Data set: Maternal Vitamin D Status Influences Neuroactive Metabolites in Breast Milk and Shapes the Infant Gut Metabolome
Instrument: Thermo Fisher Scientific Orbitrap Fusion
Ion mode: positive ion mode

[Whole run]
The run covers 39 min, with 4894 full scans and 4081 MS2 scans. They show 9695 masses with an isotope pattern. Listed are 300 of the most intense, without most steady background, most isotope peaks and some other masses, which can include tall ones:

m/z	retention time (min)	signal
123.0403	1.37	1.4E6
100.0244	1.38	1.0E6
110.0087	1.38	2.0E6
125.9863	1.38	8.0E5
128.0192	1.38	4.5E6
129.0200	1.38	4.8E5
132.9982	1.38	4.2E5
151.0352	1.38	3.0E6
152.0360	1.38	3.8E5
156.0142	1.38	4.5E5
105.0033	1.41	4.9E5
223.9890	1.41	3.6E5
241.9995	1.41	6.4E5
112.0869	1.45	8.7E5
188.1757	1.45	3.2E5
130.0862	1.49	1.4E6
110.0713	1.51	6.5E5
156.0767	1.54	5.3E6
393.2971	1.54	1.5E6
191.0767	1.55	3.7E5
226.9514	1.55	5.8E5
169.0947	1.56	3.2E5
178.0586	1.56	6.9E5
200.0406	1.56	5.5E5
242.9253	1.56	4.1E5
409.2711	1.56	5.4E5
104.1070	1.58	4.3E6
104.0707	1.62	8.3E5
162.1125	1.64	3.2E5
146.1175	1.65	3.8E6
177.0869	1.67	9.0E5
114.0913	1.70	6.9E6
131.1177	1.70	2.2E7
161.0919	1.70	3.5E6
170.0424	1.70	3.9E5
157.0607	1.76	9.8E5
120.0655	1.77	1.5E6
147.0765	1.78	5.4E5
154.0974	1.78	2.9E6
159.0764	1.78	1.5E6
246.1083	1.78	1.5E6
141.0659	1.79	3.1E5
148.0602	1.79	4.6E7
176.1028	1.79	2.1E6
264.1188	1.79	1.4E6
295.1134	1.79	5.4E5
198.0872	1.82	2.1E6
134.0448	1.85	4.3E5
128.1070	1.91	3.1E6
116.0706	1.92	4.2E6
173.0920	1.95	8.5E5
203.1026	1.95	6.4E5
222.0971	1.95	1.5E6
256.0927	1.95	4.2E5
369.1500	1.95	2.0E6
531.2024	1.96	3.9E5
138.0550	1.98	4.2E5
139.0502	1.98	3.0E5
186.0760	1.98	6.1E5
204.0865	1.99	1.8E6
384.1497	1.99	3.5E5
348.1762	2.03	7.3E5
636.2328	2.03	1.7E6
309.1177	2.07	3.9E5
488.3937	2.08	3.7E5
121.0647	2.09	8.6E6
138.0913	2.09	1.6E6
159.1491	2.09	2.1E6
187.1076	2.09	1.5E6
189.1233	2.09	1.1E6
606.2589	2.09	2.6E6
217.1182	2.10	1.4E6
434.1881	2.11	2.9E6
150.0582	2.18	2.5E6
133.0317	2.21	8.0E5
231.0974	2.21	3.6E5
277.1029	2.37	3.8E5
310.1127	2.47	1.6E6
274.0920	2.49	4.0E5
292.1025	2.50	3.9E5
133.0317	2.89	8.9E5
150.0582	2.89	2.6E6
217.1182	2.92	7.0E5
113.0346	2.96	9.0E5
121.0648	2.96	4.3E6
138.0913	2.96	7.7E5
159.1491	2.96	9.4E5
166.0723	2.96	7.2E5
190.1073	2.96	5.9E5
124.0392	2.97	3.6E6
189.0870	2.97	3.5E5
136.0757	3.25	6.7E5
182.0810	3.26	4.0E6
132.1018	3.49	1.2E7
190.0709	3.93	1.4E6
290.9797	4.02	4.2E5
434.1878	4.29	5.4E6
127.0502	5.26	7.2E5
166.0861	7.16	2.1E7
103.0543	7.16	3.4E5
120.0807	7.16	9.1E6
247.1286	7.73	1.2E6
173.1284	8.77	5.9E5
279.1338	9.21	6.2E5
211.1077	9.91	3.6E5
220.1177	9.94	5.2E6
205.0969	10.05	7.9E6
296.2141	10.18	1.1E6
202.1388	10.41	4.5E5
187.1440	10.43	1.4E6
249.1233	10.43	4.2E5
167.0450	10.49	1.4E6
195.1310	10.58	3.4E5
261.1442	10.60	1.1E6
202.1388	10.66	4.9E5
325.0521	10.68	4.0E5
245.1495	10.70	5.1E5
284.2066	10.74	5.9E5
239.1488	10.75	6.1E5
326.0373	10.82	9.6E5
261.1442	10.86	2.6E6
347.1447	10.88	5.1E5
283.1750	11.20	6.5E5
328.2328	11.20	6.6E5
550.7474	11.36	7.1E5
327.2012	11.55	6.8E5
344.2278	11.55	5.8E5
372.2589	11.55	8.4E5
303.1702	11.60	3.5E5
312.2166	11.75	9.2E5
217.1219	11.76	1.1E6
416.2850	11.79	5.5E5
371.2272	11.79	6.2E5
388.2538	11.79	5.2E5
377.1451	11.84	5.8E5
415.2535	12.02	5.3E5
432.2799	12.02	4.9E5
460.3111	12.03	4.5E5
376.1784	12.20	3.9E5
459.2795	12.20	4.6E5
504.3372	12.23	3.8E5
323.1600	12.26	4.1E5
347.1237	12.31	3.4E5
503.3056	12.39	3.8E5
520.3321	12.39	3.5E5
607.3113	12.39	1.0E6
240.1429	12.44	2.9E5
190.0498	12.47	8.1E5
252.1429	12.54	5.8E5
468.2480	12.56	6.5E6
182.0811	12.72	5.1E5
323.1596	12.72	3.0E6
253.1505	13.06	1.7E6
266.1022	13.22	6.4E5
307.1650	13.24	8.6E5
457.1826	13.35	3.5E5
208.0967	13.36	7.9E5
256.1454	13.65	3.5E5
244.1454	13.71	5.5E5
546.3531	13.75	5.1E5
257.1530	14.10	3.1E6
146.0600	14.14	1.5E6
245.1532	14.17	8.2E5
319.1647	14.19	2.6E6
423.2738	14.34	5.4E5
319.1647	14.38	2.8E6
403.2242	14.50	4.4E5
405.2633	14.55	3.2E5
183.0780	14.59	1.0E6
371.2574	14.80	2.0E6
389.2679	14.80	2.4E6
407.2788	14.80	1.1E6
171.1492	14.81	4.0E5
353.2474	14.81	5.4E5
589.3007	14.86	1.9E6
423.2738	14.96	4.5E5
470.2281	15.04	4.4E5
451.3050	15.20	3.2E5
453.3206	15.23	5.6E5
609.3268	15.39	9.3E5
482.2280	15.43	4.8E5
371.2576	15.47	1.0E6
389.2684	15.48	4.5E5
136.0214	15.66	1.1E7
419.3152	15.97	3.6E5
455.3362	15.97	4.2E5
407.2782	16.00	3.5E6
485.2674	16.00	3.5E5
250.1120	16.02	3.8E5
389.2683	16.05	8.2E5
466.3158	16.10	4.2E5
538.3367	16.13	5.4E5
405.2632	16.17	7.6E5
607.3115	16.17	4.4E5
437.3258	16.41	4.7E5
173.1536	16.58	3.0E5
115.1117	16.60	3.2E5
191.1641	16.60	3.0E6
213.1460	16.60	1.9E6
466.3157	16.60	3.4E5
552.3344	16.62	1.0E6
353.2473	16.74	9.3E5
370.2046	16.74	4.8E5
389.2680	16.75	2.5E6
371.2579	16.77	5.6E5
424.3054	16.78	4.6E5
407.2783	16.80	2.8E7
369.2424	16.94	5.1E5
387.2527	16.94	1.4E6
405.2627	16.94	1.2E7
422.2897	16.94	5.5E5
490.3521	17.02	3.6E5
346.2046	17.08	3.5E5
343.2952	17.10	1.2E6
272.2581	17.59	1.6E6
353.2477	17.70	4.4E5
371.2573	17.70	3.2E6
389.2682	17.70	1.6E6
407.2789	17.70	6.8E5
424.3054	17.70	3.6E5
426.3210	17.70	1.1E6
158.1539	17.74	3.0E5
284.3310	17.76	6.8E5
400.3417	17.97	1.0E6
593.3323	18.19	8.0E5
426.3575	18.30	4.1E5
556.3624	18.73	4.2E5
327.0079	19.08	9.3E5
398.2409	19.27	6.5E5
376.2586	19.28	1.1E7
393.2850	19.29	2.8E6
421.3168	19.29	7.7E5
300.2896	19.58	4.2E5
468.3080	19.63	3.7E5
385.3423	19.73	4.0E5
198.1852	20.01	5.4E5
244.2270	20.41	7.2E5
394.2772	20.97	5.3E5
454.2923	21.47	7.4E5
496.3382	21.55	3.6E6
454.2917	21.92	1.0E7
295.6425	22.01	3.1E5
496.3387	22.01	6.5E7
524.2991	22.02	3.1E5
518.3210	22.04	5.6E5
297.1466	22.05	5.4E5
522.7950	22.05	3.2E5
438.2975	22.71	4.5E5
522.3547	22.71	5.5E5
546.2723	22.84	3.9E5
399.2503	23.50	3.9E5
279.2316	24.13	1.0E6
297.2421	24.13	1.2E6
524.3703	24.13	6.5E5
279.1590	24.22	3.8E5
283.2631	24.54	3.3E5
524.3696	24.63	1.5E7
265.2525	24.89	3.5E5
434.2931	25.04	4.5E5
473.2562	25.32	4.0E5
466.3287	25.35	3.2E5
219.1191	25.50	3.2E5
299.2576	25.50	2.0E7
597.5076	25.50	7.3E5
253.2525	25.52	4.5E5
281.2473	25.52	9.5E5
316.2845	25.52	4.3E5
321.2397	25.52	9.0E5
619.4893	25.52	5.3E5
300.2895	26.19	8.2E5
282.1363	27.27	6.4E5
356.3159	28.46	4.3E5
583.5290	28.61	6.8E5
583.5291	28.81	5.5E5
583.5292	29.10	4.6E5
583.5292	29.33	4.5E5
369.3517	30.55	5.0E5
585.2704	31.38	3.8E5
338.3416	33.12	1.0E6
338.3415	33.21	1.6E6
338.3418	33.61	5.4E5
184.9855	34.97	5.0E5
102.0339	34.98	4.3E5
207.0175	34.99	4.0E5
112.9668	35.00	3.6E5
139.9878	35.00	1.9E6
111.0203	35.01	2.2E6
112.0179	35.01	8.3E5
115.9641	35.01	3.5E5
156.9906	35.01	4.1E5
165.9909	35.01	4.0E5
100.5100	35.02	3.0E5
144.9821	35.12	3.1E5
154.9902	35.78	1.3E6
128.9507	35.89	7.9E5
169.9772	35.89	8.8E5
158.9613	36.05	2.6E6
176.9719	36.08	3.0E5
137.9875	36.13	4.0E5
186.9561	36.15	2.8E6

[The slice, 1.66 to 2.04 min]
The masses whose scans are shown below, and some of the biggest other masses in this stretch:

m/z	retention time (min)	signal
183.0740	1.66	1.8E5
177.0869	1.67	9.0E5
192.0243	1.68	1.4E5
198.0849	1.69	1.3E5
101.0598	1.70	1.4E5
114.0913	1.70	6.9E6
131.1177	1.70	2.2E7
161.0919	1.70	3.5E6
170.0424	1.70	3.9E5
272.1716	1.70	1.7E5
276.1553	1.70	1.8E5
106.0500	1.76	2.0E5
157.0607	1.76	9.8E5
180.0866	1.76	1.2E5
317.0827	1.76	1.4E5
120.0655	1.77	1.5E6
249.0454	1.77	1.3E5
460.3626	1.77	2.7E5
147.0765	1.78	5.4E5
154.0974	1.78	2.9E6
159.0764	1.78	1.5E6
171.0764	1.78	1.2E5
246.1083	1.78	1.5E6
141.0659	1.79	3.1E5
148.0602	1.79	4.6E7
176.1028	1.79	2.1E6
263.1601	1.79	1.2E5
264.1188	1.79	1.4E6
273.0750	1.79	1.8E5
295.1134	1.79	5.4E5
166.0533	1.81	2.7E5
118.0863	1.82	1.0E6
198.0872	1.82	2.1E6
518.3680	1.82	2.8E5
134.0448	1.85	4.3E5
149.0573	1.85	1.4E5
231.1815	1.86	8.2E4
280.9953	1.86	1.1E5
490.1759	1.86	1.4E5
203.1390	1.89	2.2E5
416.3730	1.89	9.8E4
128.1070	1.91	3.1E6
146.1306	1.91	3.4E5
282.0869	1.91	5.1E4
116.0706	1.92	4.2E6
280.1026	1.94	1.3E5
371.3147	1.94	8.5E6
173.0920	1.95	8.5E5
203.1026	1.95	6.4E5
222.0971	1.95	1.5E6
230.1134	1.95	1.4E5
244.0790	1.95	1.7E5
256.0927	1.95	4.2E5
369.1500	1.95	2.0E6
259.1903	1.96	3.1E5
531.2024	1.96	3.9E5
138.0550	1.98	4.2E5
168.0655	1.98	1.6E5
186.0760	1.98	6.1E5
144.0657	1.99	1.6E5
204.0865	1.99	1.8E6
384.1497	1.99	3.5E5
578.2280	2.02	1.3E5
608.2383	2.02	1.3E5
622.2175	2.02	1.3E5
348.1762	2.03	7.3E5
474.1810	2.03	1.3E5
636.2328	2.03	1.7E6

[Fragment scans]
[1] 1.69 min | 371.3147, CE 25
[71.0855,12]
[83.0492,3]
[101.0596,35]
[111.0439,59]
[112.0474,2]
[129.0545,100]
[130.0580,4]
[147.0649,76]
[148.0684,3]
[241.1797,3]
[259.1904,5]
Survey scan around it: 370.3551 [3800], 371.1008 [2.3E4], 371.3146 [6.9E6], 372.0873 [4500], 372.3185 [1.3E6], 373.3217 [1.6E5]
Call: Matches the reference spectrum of Di(2-ethylhexyl) adipate. Formula C22H42O4, ion [M+H]+, structure CCCCC(CC)COC(=O)CCCCC(=O)OCC(CC)CCCC. Compound class: Lipids and lipid-like molecules > Fatty Acyls.
Peak assignments:
- 259.1904 = C14H27O4+ (*OC(=O)CCCCC(=O)OCC(CC)CCCC)
- 241.1797 = C14H25O3+ (*C(=O)CCCCC(=O)OCC(CC)CCCC)
- 147.0649 = C6H11O4+
- 129.0545 = C6H9O3+
- 111.0439 = C6H7O2+
- 101.0596 = C5H9O2+
- 83.0492 = C5H7O+
- 71.0855 = C5H11+

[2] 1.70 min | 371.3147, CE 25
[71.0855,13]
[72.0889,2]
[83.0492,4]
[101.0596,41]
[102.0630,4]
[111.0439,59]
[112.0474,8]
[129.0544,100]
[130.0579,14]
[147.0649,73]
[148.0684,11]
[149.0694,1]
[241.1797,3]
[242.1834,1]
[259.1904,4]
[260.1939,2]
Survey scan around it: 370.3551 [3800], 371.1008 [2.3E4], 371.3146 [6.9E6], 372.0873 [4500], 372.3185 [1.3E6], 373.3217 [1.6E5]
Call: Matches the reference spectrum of Di(2-ethylhexyl) adipate. Formula C22H42O4, ion [M+H]+, structure CCCCC(CC)COC(=O)CCCCC(=O)OCC(CC)CCCC. Class: Fatty Acyls.
Peak assignments:
- 259.1904 = C14H27O4+ (*OC(=O)CCCCC(=O)OCC(CC)CCCC)
- 241.1797 = C14H25O3+ (*C(=O)CCCCC(=O)OCC(CC)CCCC)
- 147.0649 = C6H11O4+
- 129.0544 = C6H9O3+
- 111.0439 = C6H7O2+
- 101.0596 = C5H9O2+
- 83.0492 = C5H7O+
- 71.0855 = C5H11+

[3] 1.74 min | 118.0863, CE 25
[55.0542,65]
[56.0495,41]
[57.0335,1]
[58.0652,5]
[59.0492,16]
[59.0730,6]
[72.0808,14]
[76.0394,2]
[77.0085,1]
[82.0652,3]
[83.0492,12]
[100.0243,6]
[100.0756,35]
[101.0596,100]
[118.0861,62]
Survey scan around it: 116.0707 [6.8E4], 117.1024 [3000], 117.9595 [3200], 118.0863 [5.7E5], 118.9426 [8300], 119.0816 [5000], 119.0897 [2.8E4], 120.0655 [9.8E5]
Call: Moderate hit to 5-aminopentanoate, NCCCCC(=O)O; C5H11NO2 as [M+H]+. The formula is firmer than the structure. The isomer 3-Amino-2,2-dimethylpropanoic acid (CC(C)(CN)C(=O)O) fits about as well. Belongs to Organic acids and derivatives > Carboxylic acids and derivatives.
Peak assignments:
- 118.0861 = precursor
- 101.0596 = C5H9O2+ (NH3 lost)
- 100.0756 = C5H10NO+ (H2O lost)
- 83.0492 = C5H7O+ (H2O + NH3 lost)
- 82.0652 = C5H8N+ (2 H2O lost)
- 72.0808 = C4H10N+ (CH2O2 lost)
- 59.0492 = C3H7O+ (C2H5NO lost)
- 58.0652 = C3H8N+ (C2H4O2 lost)
- 56.0495 = C3H6N+ (C2H6O2 lost)
- 55.0542 = C4H7+ (CH5NO2 lost)

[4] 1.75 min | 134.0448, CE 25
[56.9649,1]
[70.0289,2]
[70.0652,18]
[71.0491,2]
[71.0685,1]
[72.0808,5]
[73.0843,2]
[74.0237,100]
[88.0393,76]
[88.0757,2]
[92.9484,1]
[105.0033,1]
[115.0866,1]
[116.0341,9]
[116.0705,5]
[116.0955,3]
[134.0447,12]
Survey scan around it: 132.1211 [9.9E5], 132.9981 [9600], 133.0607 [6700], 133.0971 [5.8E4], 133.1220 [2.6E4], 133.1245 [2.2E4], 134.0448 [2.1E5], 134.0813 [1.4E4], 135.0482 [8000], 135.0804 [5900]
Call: Aspartic acid, C4H7NO4, [M+H]+, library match (level 2). SMILES NC(CC(=O)O)C(=O)O. Class: Organic acids and derivatives / Carboxylic acids and derivatives.
Peak assignments:
- 134.0447 = precursor
- 116.0341 = C4H6NO3+ (H2O lost)
- 88.0393 = C3H6NO2+ (CH2O2 lost)
- 74.0237 = C2H4NO2+ (C2H4O2 lost)
- 70.0289 = C3H4NO+ (CH2O2 + H2O lost)

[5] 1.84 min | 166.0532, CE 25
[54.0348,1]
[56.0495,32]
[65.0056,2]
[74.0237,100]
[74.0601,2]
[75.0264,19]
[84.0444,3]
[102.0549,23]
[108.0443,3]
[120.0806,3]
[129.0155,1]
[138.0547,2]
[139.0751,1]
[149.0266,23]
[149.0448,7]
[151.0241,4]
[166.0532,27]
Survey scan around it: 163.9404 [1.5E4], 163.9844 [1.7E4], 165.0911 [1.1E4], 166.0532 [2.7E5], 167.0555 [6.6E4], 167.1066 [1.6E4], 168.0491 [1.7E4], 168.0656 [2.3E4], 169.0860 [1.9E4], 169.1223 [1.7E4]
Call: Putatively Methionine sulfoxide (C5H11NO3S, [M+H]+): C[S+]([O-])CCC(N)C(=O)O. Belongs to Organic acids and derivatives > Carboxylic acids and derivatives.
Peak assignments:
- 166.0532 = precursor
- 149.0266 = C5H9O3S+ (NH3 lost)
- 102.0549 = C4H8NO2+ (*CCC(N)C(=O)O)
- 84.0444 = C4H6NO+
- 74.0601 = C3H8NO+ (C2H4O2S lost)
- 74.0237 = C2H4NO2+ (C3H8OS lost)
- 56.0495 = C3H6N+

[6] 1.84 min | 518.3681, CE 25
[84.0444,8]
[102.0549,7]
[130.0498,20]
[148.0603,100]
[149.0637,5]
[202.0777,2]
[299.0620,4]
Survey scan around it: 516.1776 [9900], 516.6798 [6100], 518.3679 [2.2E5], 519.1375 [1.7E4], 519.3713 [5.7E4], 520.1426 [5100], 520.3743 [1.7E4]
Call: Candidate ion formulas, none certain: C27H52NO8+, score 0.85. Under C27H52NO8+: fragments: 148.0603 C5H10NO4+, 130.0498 C5H8NO3+, 102.0549 C4H8NO2+, 84.0444 C4H6NO+. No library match.

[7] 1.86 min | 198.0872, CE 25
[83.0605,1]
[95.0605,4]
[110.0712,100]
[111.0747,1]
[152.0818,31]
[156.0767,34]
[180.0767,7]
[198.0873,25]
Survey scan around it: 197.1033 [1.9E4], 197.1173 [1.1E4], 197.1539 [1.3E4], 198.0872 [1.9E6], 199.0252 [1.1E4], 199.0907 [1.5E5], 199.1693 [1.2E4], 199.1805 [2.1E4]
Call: N-Acetylhistidine, C8H11N3O3, [M+H]+, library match (level 2). SMILES O=C(O)C(Cc1cnc[nH]1)NC(C)=O. Class: Organic acids and derivatives / Carboxylic acids and derivatives.
Peak assignments:
- 198.0873 = precursor
- 180.0767 = C8H10N3O2+ (H2O lost)
- 156.0767 = C6H10N3O2+ (C2H2O lost)
- 152.0818 = C7H10N3O+ (CH2O2 lost)
- 110.0712 = C5H8N3+ histidine immonium
- 95.0605 = C5H7N2+

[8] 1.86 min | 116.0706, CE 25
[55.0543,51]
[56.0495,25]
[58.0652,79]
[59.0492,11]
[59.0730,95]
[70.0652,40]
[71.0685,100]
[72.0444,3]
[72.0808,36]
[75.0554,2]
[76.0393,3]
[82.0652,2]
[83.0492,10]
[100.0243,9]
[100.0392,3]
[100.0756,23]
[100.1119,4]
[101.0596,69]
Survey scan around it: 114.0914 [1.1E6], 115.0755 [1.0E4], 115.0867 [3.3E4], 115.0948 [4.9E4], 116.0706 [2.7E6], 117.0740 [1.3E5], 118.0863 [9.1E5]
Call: Likely formula C5H9NO2 ([M+H]+, ion C5H10NO2+). This scan alone may not settle the call.
Peak assignments:
- 72.0808 = C4H10N+ (CO2 lost)
- 70.0652 = C4H8N+ (CH2O2 lost)
- 59.0492 = C3H7O+ (C2H3NO lost)
- 58.0652 = C3H8N+ (C2H2O2 lost)
- 56.0495 = C3H6N+ (C2H4O2 lost)
- 55.0543 = C4H7+ (CH3NO2 lost)
Structure candidates for C5H9NO2 [M+H]+, most likely first:
- 2-(prop-1-enylamino)acetic acid, CC=CNCC(=O)O, p=35%
- 2-(prop-1-en-2-ylamino)acetic acid, C=C(C)NCC(=O)O, p=12%
- 2,2-dimethyl-1,3-oxazolidin-5-one, CC1(C)NCC(=O)O1, p=4%
- prop-2-enyl 2-aminoacetate, C=CCOC(=O)CN, p=3%
- none of these, p=46%

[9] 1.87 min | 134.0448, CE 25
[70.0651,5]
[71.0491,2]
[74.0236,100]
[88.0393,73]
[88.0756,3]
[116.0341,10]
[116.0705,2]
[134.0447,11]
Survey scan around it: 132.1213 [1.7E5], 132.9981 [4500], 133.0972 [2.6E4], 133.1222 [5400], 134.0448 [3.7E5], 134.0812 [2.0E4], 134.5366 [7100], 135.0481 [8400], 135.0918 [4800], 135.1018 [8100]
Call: Composition C4H8NO4+; not identified further. Class: Carboxylic acids and derivatives.
Peak assignments:
- 134.0447 = precursor
- 116.0341 = C4H6NO3+ (H2O lost)
- 88.0393 = C3H6NO2+ (CH2O2 lost)
- 74.0236 = C2H4NO2+ (C2H4O2 lost)

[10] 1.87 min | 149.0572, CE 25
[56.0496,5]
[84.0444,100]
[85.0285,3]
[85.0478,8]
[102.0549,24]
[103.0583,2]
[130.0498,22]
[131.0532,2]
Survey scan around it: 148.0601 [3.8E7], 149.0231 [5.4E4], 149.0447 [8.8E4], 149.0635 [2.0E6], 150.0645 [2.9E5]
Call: By mass alone: 102.0549 C4H8NO2+, 84.0444 C4H6NO+, 56.0496 C3H6N+. No confident formula. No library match. The spectrum may be mixed.

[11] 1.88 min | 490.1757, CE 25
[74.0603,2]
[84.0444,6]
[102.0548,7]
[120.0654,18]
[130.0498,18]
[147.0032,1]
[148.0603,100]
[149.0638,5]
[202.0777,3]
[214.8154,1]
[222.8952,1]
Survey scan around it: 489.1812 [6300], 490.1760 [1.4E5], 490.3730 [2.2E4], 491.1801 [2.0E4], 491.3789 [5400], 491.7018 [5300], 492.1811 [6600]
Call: Reads as magnesium adduct ion (MgC17H30N4O11+).

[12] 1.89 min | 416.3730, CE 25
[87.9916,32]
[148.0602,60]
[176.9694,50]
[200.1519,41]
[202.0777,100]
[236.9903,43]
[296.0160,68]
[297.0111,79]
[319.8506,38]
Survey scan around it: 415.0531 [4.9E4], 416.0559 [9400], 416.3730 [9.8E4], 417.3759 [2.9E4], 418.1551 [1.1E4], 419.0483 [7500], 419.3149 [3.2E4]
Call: Ion formula probably C24H50NO4+. Much of the strong signal is not assigned to this ion.

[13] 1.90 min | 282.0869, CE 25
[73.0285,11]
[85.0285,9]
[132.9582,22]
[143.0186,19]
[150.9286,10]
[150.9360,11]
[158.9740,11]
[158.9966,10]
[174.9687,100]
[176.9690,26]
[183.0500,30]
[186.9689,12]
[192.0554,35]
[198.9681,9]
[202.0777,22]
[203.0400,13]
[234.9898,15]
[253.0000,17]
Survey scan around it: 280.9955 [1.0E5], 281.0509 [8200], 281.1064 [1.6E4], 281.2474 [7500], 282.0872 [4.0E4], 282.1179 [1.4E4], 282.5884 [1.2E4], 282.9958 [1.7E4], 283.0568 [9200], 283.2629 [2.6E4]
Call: By mass alone: 85.0285 C4H5O2+, 73.0285 C3H5O2+. No confident formula. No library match.

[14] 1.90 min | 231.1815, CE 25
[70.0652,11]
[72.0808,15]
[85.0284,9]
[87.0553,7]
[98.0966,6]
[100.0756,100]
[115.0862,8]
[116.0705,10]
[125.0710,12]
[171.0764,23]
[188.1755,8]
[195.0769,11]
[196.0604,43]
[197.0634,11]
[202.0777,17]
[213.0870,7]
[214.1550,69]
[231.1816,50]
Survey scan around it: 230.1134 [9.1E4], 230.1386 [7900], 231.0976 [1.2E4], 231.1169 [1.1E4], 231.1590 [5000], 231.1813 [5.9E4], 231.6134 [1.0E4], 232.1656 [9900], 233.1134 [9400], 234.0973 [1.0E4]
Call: Ion formula probably C10H23N4O2+.
Peak assignments:
- 231.1816 = precursor
- 214.1550 = C10H20N3O2+ (NH3 lost)
- 188.1755 = C9H22N3O+ (HNCO lost)
- 125.0710 = C6H9N2O+
- 116.0705 = C5H10NO2+
- 115.0862 = C5H11N2O+
- 100.0756 = C5H10NO+
- 98.0966 = C6H12N+
- 87.0553 = C3H7N2O+
- 85.0284 = C4H5O2+
- 72.0808 = C4H10N+
- 70.0652 = C4H8N+
Structure candidates for C10H22N4O2 [M+H]+, most likely first:
- CC(=O)NCCCNCCCCNC(N)=O (in silico), p=17%
- none of these, p=83%

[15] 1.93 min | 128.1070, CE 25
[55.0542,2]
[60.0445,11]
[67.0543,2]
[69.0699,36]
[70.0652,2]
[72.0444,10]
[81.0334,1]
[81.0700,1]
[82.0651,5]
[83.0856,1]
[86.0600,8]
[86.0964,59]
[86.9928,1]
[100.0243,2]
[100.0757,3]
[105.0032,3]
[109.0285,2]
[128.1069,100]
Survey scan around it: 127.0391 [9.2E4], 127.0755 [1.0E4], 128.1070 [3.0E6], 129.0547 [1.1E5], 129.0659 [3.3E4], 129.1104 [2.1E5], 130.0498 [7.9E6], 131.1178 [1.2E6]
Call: Composition C7H14NO+; not identified further.
Peak assignments:
- 128.1069 = precursor
- 100.0757 = C5H10NO+ (C2H4 lost)
- 86.0964 = C5H12N+ (C2H2O lost)
- 86.0600 = C4H8NO+ (C3H6 lost)
- 82.0651 = C5H8N+ (C2H6O lost)
- 72.0444 = C3H6NO+ (C4H8 lost)
- 69.0699 = C5H9+ (C2H5NO lost)
- 60.0445 = C2H6NO+ (C5H8 lost)
- 55.0542 = C4H7+ (C3H7NO lost)

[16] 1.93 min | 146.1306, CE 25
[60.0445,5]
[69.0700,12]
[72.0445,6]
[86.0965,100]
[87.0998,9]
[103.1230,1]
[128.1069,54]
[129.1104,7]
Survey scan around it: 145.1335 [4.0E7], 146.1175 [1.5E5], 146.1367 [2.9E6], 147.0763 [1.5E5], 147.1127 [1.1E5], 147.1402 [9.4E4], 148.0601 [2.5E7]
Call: By mass alone: 86.0965 C5H12N+, 72.0445 C3H6NO+, 69.0700 C5H9+, 60.0445 C2H6NO+. No confident formula. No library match. The spectrum may be mixed.

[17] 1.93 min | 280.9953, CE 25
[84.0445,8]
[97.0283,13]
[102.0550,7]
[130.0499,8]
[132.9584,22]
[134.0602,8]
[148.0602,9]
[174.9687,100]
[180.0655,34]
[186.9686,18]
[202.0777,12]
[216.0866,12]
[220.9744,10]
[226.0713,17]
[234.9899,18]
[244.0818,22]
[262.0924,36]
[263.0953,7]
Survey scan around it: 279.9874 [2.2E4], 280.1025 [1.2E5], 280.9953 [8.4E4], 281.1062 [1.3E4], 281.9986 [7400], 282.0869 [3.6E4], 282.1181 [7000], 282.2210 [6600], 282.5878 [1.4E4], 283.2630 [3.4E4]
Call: Losses from the precursor: CH2O2 to 234.9899. By mass alone: 97.0283 C5H5O2+. No confident formula. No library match.

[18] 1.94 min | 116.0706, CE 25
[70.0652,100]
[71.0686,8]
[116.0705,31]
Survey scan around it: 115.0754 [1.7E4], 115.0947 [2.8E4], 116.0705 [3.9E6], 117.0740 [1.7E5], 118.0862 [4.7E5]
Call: Likely Proline, O=C(O)C1CCCN1 or a close isomer (C5H9NO2, [M+H]+). Class: Carboxylic acids and derivatives.
Peak assignments:
- 116.0705 = precursor
- 70.0652 = C4H8N+ (CH2O2 lost)
Structure candidates for C5H9NO2 [M+H]+, most likely first:
- Proline, O=C(O)C1CCCN1, p=46%
- none of these, p=54%

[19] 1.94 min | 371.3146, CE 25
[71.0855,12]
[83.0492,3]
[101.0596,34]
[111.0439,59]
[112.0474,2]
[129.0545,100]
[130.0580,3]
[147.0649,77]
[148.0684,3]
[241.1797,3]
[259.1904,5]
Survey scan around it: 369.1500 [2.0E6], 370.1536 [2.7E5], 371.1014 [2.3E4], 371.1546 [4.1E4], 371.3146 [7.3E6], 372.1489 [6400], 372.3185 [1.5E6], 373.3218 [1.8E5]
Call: Putatively Di(2-ethylhexyl) adipate (C22H42O4, [M+H]+): CCCCC(CC)COC(=O)CCCCC(=O)OCC(CC)CCCC. Compound class: Lipids and lipid-like molecules / Fatty Acyls.
Peak assignments:
- 259.1904 = C14H27O4+ (*OC(=O)CCCCC(=O)OCC(CC)CCCC)
- 241.1797 = C14H25O3+ (*C(=O)CCCCC(=O)OCC(CC)CCCC)
- 147.0649 = C6H11O4+
- 129.0545 = C6H9O3+
- 111.0439 = C6H7O2+
- 101.0596 = C5H9O2+
- 83.0492 = C5H7O+
- 71.0855 = C5H11+

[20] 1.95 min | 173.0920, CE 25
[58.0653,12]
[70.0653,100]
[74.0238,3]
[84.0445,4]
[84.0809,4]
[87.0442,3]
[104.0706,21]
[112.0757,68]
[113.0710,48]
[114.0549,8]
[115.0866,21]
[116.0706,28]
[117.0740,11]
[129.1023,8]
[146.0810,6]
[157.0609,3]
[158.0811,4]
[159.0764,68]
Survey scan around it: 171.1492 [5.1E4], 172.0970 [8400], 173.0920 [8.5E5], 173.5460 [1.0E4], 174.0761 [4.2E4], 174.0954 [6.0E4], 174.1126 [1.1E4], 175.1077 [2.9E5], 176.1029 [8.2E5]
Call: Likely formula C7H12N2O3 ([M+H]+, ion C7H13N2O3+). Class: Carboxylic acids and derivatives.
Peak assignments:
- 159.0764 = C6H11N2O3+ (CH2 lost)
- 146.0810 = C6H12NO3+ (HCN lost)
- 129.1023 = C6H13N2O+ (CO2 lost)
- 116.0706 = C5H10NO2+ (C2H3NO lost)
- 115.0866 = C5H11N2O+ (C2H2O2 lost)
- 114.0549 = C5H8NO2+ (C2H5NO lost)
- 113.0710 = C5H9N2O+ (C2H4O2 lost)
- 112.0757 = C6H10NO+ (CH3NO2 lost)
- 104.0706 = C4H10NO2+ (C3H3NO lost)
- 70.0653 = C4H8N+
- 58.0653 = C3H8N+

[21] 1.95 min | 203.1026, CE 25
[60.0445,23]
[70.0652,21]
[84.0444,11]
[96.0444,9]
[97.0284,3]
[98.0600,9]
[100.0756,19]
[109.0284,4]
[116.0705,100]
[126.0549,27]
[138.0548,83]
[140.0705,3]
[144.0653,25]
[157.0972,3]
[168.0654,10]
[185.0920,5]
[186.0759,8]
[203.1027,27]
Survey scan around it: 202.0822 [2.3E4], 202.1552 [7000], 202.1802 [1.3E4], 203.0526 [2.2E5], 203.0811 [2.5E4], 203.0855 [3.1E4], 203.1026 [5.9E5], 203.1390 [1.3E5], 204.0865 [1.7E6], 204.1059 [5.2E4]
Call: Tentatively 2-acetamido-2-deoxy-beta-d-glucosylamine, CC(=O)NC1C(N)OC(CO)C(O)C1O (C8H16N2O5, [M+H-H2O]+). Class: Organooxygen compounds.
Peak assignments:
- 203.1027 = precursor
- 186.0759 = C8H12NO4+ (NH3 lost)
- 185.0920 = C8H13N2O3+ (H2O lost)
- 168.0654 = C8H10NO3+ (H2O + NH3 lost)
- 144.0653 = C6H10NO3+ (C2H5NO lost)
- 138.0548 = C7H8NO2+
- 126.0549 = C6H8NO2+ (C2H7NO2 lost)
- 116.0705 = C5H10NO2+ (C3H5NO2 lost)
- 100.0756 = C5H10NO+
- 98.0600 = C5H8NO+
- 96.0444 = C5H6NO+
- 84.0444 = C4H6NO+
- 70.0652 = C4H8N+
- 60.0445 = C2H6NO+
Structure candidates for C8H16N2O5 [M+H-H2O]+, most likely first:
- 2-acetamido-2-deoxy-beta-d-glucosylamine, CC(=O)NC1C(N)OC(CO)C(O)C1O, p=66%
- none of these, p=34%

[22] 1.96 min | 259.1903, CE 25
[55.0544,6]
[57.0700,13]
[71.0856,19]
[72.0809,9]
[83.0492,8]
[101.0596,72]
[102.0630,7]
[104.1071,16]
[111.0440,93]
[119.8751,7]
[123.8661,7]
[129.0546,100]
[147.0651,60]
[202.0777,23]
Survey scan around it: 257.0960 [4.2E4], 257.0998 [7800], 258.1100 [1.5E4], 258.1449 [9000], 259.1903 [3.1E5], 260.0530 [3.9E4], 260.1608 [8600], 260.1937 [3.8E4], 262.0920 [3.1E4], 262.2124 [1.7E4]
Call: Likely Mono(2-ethylhexyl) adipate, CCCCC(CC)COC(=O)CCCCC(=O)O or a close isomer (C14H26O4, [M+H]+). Class: Fatty Acyls.
Peak assignments:
- 147.0651 = C6H11O4+
- 129.0546 = C6H9O3+
- 111.0440 = C6H7O2+
- 101.0596 = C5H9O2+
- 83.0492 = C5H7O+
- 71.0856 = C5H11+
- 57.0700 = C4H9+
- 55.0544 = C4H7+
Structure candidates for C14H26O4 [M+H]+, most likely first:
- Mono(2-ethylhexyl) adipate, CCCCC(CC)COC(=O)CCCCC(=O)O, p=20%
- Diisobutyl adipate, CC(C)COC(=O)CCCCC(=O)OCC(C)C, p=4%
- none of these, p=76%

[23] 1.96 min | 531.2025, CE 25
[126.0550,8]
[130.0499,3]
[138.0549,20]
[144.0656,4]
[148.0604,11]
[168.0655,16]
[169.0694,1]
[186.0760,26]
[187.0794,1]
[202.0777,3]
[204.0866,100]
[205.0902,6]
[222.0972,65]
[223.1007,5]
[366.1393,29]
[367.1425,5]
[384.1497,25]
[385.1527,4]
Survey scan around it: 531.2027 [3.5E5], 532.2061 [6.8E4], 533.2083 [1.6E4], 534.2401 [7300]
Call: Composition C19H35N2O15+; not identified further.
Peak assignments:
- 384.1497 = C14H26NO11+
- 366.1393 = C14H24NO10+
- 222.0972 = C8H16NO6+
- 204.0866 = C8H14NO5+
- 186.0760 = C8H12NO4+
- 168.0655 = C8H10NO3+
- 148.0604 = C5H10NO4+
- 144.0656 = C6H10NO3+
- 138.0549 = C7H8NO2+
- 126.0550 = C6H8NO2+

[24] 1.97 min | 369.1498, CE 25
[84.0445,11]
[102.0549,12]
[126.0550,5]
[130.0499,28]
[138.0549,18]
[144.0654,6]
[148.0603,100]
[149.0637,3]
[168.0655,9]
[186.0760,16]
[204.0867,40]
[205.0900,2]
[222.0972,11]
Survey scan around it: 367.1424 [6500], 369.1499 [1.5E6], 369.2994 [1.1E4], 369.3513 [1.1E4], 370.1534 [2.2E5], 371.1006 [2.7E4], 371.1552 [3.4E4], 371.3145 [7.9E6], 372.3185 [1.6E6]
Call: Ion formula probably C13H25N2O10+.
Peak assignments:
- 222.0972 = C8H16NO6+
- 204.0867 = C8H14NO5+
- 186.0760 = C8H12NO4+
- 168.0655 = C8H10NO3+
- 148.0603 = C5H10NO4+
- 144.0654 = C6H10NO3+
- 138.0549 = C7H8NO2+
- 130.0499 = C5H8NO3+
- 126.0550 = C6H8NO2+
- 102.0549 = C4H8NO2+
- 84.0445 = C4H6NO+

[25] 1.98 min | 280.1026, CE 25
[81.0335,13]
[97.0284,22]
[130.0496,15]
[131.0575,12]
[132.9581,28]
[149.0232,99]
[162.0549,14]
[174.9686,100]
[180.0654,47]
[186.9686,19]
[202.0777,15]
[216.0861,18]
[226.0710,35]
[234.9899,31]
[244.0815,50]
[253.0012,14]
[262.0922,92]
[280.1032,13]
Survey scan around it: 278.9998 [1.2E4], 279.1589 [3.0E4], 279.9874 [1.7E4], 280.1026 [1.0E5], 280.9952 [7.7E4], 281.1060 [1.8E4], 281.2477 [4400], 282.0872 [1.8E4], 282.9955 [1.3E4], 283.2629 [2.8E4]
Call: Losses from the precursor: H2O to 262.0922, 2 H2O to 244.0815, 3 H2O to 226.0710, CH2O2 + H2O to 216.0861. By mass alone: 130.0496 C5H8NO3+, 97.0284 C5H5O2+, 81.0335 C5H5O+. No confident formula. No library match.

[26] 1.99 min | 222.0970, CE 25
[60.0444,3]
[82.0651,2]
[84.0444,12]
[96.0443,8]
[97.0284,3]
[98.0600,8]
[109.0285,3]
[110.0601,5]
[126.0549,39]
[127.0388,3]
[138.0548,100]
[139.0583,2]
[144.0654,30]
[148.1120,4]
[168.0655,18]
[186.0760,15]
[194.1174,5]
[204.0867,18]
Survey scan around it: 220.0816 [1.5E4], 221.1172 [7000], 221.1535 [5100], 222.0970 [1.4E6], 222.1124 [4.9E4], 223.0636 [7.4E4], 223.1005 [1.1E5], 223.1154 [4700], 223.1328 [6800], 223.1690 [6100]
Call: Appears at about the same time as scan 24, whose fragments include this mass, so it may be a piece formed before the scan. Going by this scan only: Putatively N-acetylglucosamine (C8H15NO6, [M+H]+): CC(=O)NC1C(O)OC(CO)C(O)C1O The isomer N-Acetyl-D-Mannosamine (CC(O)=NC(C=O)C(O)C(O)C(O)CO) fits about as well. Belongs to Organic oxygen compounds > Organooxygen compounds.
Peak assignments:
- 204.0867 = C8H14NO5+ (H2O lost)
- 186.0760 = C8H12NO4+ (2 H2O lost)
- 168.0655 = C8H10NO3+ (3 H2O lost)
- 144.0654 = C6H10NO3+ (C2H6O3 lost)
- 138.0548 = C7H8NO2+
- 127.0388 = C6H7O3+
- 126.0549 = C6H8NO2+
- 109.0285 = C6H5O2+
- 98.0600 = C5H8NO+
- 97.0284 = C5H5O2+
- 96.0443 = C5H6NO+
- 84.0444 = C4H6NO+
- 60.0444 = C2H6NO+

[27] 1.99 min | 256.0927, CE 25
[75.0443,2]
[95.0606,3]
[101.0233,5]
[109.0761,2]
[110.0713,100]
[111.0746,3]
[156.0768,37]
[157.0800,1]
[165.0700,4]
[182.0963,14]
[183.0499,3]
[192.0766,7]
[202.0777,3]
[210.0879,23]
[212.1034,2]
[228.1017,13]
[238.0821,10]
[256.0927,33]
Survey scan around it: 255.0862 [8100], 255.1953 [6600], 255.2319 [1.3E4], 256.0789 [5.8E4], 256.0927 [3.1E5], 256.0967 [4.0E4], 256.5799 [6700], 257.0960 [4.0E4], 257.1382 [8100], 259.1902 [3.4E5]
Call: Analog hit: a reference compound | CCC(=O)NC(Cc1c[nH]cn1)C(=O)O | [M+H]+ | delta +43.9898 | +CO2. That gives C10H13N3O5 ([M+H]+). Likely change: a carboxyl group added. The link is tentative.
Peak assignments:
- 256.0927 = precursor
- 238.0821 = C10H12N3O4+ (H2O lost)
- 212.1034 = C9H14N3O3+ (CO2 lost)
- 210.0879 = C9H12N3O3+ (CH2O2 lost)
- 156.0768 = C6H10N3O2+
- 110.0713 = C5H8N3+
- 101.0233 = C4H5O3+
- 95.0606 = C5H7N2+

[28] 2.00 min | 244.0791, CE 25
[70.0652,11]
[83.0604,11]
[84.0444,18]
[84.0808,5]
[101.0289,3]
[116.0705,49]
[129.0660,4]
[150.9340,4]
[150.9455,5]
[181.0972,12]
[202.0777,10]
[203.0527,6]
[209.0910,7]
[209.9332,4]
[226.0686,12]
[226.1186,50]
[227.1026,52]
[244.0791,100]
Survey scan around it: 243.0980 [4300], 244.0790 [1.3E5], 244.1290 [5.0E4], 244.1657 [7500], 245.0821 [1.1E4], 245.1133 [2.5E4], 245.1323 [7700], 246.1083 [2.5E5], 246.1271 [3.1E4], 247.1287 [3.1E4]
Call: Comes out with scan 26, and together they fit one molecule, C8H15NO6, as [M+H]+ there and [M+Na]+ here. So this ion is probably C8H15NNaO6+.

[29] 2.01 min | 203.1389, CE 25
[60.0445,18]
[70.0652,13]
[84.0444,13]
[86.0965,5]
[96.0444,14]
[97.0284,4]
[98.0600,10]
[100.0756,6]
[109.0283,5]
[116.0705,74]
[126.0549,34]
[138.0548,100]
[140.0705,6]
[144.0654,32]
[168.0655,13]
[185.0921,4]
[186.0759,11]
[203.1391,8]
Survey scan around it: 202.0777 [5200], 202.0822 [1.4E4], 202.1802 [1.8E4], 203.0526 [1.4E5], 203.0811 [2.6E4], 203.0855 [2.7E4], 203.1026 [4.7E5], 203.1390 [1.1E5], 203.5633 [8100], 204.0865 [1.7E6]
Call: Composition C9H19N2O3+; not identified further. The spectrum may be mixed.
Peak assignments:
- 203.1391 = precursor
- 144.0654 = C6H10NO3+ (C3H9N lost)
- 140.0705 = C7H10NO2+
- 126.0549 = C6H8NO2+
- 116.0705 = C5H10NO2+ (C4H9NO lost)
- 109.0283 = C6H5O2+
- 100.0756 = C5H10NO+
- 98.0600 = C5H8NO+
- 96.0444 = C5H6NO+
- 86.0965 = C5H12N+
- 84.0444 = C4H6NO+
- 70.0652 = C4H8N+
- 60.0445 = C2H6NO+

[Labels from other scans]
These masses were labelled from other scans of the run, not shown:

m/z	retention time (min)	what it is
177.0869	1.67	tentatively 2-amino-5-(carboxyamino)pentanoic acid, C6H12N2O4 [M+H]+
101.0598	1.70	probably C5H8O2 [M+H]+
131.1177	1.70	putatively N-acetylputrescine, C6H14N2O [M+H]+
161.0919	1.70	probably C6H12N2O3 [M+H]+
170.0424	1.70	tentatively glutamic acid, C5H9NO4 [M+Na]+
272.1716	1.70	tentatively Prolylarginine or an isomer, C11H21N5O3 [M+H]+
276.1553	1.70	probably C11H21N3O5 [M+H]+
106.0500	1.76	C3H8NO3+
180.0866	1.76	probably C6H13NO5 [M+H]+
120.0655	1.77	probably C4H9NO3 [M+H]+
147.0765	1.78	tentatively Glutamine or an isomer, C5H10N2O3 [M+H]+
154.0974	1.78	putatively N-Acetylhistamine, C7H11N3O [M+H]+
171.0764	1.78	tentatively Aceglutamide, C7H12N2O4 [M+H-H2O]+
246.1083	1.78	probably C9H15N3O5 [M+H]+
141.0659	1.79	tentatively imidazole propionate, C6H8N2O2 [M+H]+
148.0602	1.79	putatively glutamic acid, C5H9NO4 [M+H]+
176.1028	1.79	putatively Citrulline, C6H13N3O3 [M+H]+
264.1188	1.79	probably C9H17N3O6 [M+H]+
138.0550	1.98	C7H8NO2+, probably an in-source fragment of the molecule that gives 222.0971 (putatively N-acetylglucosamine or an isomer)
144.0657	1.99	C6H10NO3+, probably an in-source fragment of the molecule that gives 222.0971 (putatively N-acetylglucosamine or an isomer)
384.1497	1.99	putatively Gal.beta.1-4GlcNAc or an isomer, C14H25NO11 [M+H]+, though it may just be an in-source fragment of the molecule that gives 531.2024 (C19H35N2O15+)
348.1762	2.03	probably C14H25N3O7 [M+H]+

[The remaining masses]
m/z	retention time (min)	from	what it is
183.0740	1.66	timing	probably [M+Na]+ of the molecule that gives 161.0919 (C6H12N2O3)
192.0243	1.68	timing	probably [M+2Na-H]+ of the molecule that gives 170.0424 (tentatively glutamic acid)
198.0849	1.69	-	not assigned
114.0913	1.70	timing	probably [M+H-NH3]+ of the molecule that gives 131.1177 (putatively N-acetylputrescine)
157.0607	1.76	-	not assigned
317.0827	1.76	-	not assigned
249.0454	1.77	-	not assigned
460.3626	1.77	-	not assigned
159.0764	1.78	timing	probably [M+H-NH3]+ of the molecule that gives 176.1028 (putatively Citrulline)
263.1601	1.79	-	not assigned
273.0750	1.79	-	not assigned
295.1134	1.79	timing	probably [2M+H]+ of the molecule that gives 148.0602 (putatively glutamic acid)
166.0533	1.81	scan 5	putatively Methionine sulfoxide, C5H11NO3S [M+H]+
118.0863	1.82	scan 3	tentatively 5-aminopentanoate or an isomer, C5H11NO2 [M+H]+
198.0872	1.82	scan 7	putatively N-Acetylhistidine, C8H11N3O3 [M+H]+
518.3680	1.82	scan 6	not assigned
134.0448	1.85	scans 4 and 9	putatively Aspartic acid, C4H7NO4 [M+H]+
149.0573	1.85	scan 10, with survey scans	probably an isotope peak of 148.0602
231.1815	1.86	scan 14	tentatively C10H23N4O2+
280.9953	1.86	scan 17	not assigned
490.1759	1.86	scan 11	probably a magnesium adduct ion
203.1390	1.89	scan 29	C9H19N2O3+ (the spectrum may be mixed)
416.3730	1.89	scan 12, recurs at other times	tentatively C24H50NO4+ (the spectrum may be mixed) (perhaps background, or a peak's tail)
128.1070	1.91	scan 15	C7H14NO+
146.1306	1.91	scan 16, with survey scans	probably an isotope peak of 145.1335
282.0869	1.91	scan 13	not assigned
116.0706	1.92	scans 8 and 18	likely Proline or an isomer, C5H9NO2 [M+H]+
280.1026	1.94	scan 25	not assigned
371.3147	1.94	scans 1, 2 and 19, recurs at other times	putatively Di(2-ethylhexyl) adipate, C22H42O4 [M+H]+, usually a lab contaminant (perhaps background, or a peak's tail)
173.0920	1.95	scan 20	probably C7H12N2O3 [M+H]+
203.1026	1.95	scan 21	tentatively 2-acetamido-2-deoxy-beta-d-glucosylamine, C8H16N2O5 [M+H-H2O]+
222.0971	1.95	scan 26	putatively N-acetylglucosamine or an isomer, C8H15NO6 [M+H]+
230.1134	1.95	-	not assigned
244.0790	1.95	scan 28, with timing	probably [M+Na]+ of the molecule that gives 222.0971 (putatively N-acetylglucosamine or an isomer)
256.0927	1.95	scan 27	probably C10H13N3O5 [M+H]+
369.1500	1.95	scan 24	tentatively C13H25N2O10+
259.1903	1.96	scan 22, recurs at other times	likely Mono(2-ethylhexyl) adipate or an isomer, C14H26O4 [M+H]+, usually a lab contaminant (perhaps background, or a peak's tail)
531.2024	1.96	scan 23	C19H35N2O15+
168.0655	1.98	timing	probably an in-source fragment of the molecule that gives 222.0971 (putatively N-acetylglucosamine or an isomer)
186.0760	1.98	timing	probably [M+H-2H2O]+ of the molecule that gives 222.0971 (putatively N-acetylglucosamine or an isomer)
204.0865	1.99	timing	probably [M+H-H2O]+ of the molecule that gives 222.0971 (putatively N-acetylglucosamine or an isomer)
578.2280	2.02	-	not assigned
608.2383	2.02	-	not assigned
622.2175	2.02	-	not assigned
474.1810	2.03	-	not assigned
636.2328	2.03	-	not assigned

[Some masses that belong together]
- At 1.70 min, 2 masses probably come from one molecule, putatively N-acetylputrescine (C6H14N2O): 131.1177 [M+H]+ and 114.0913 [M+H-NH3]+.
- At 1.70 min, 2 masses probably come from one molecule, tentatively glutamic acid (C5H9NO4): 170.0424 [M+Na]+ and 192.0243 [M+2Na-H]+.
- At 1.70 min, 2 masses probably come from one molecule, C6H12N2O3: 161.0919 [M+H]+ and 183.0740 [M+Na]+.
- At 1.79 min, 2 masses probably come from one molecule, putatively glutamic acid (C5H9NO4): 148.0602 [M+H]+ and 295.1134 [2M+H]+.
- At 1.79 min, 2 masses probably come from one molecule, putatively Citrulline (C6H13N3O3): 176.1028 [M+H]+ and 159.0764 [M+H-NH3]+.
- At 1.95 min, 7 masses probably come from one molecule, putatively N-acetylglucosamine or an isomer (C8H15NO6): 222.0971 [M+H]+, 244.0790 [M+Na]+, 204.0865 [M+H-H2O]+, 186.0760 [M+H-2H2O]+, 138.0550 fragment, 144.0657 fragment and 168.0655 fragment.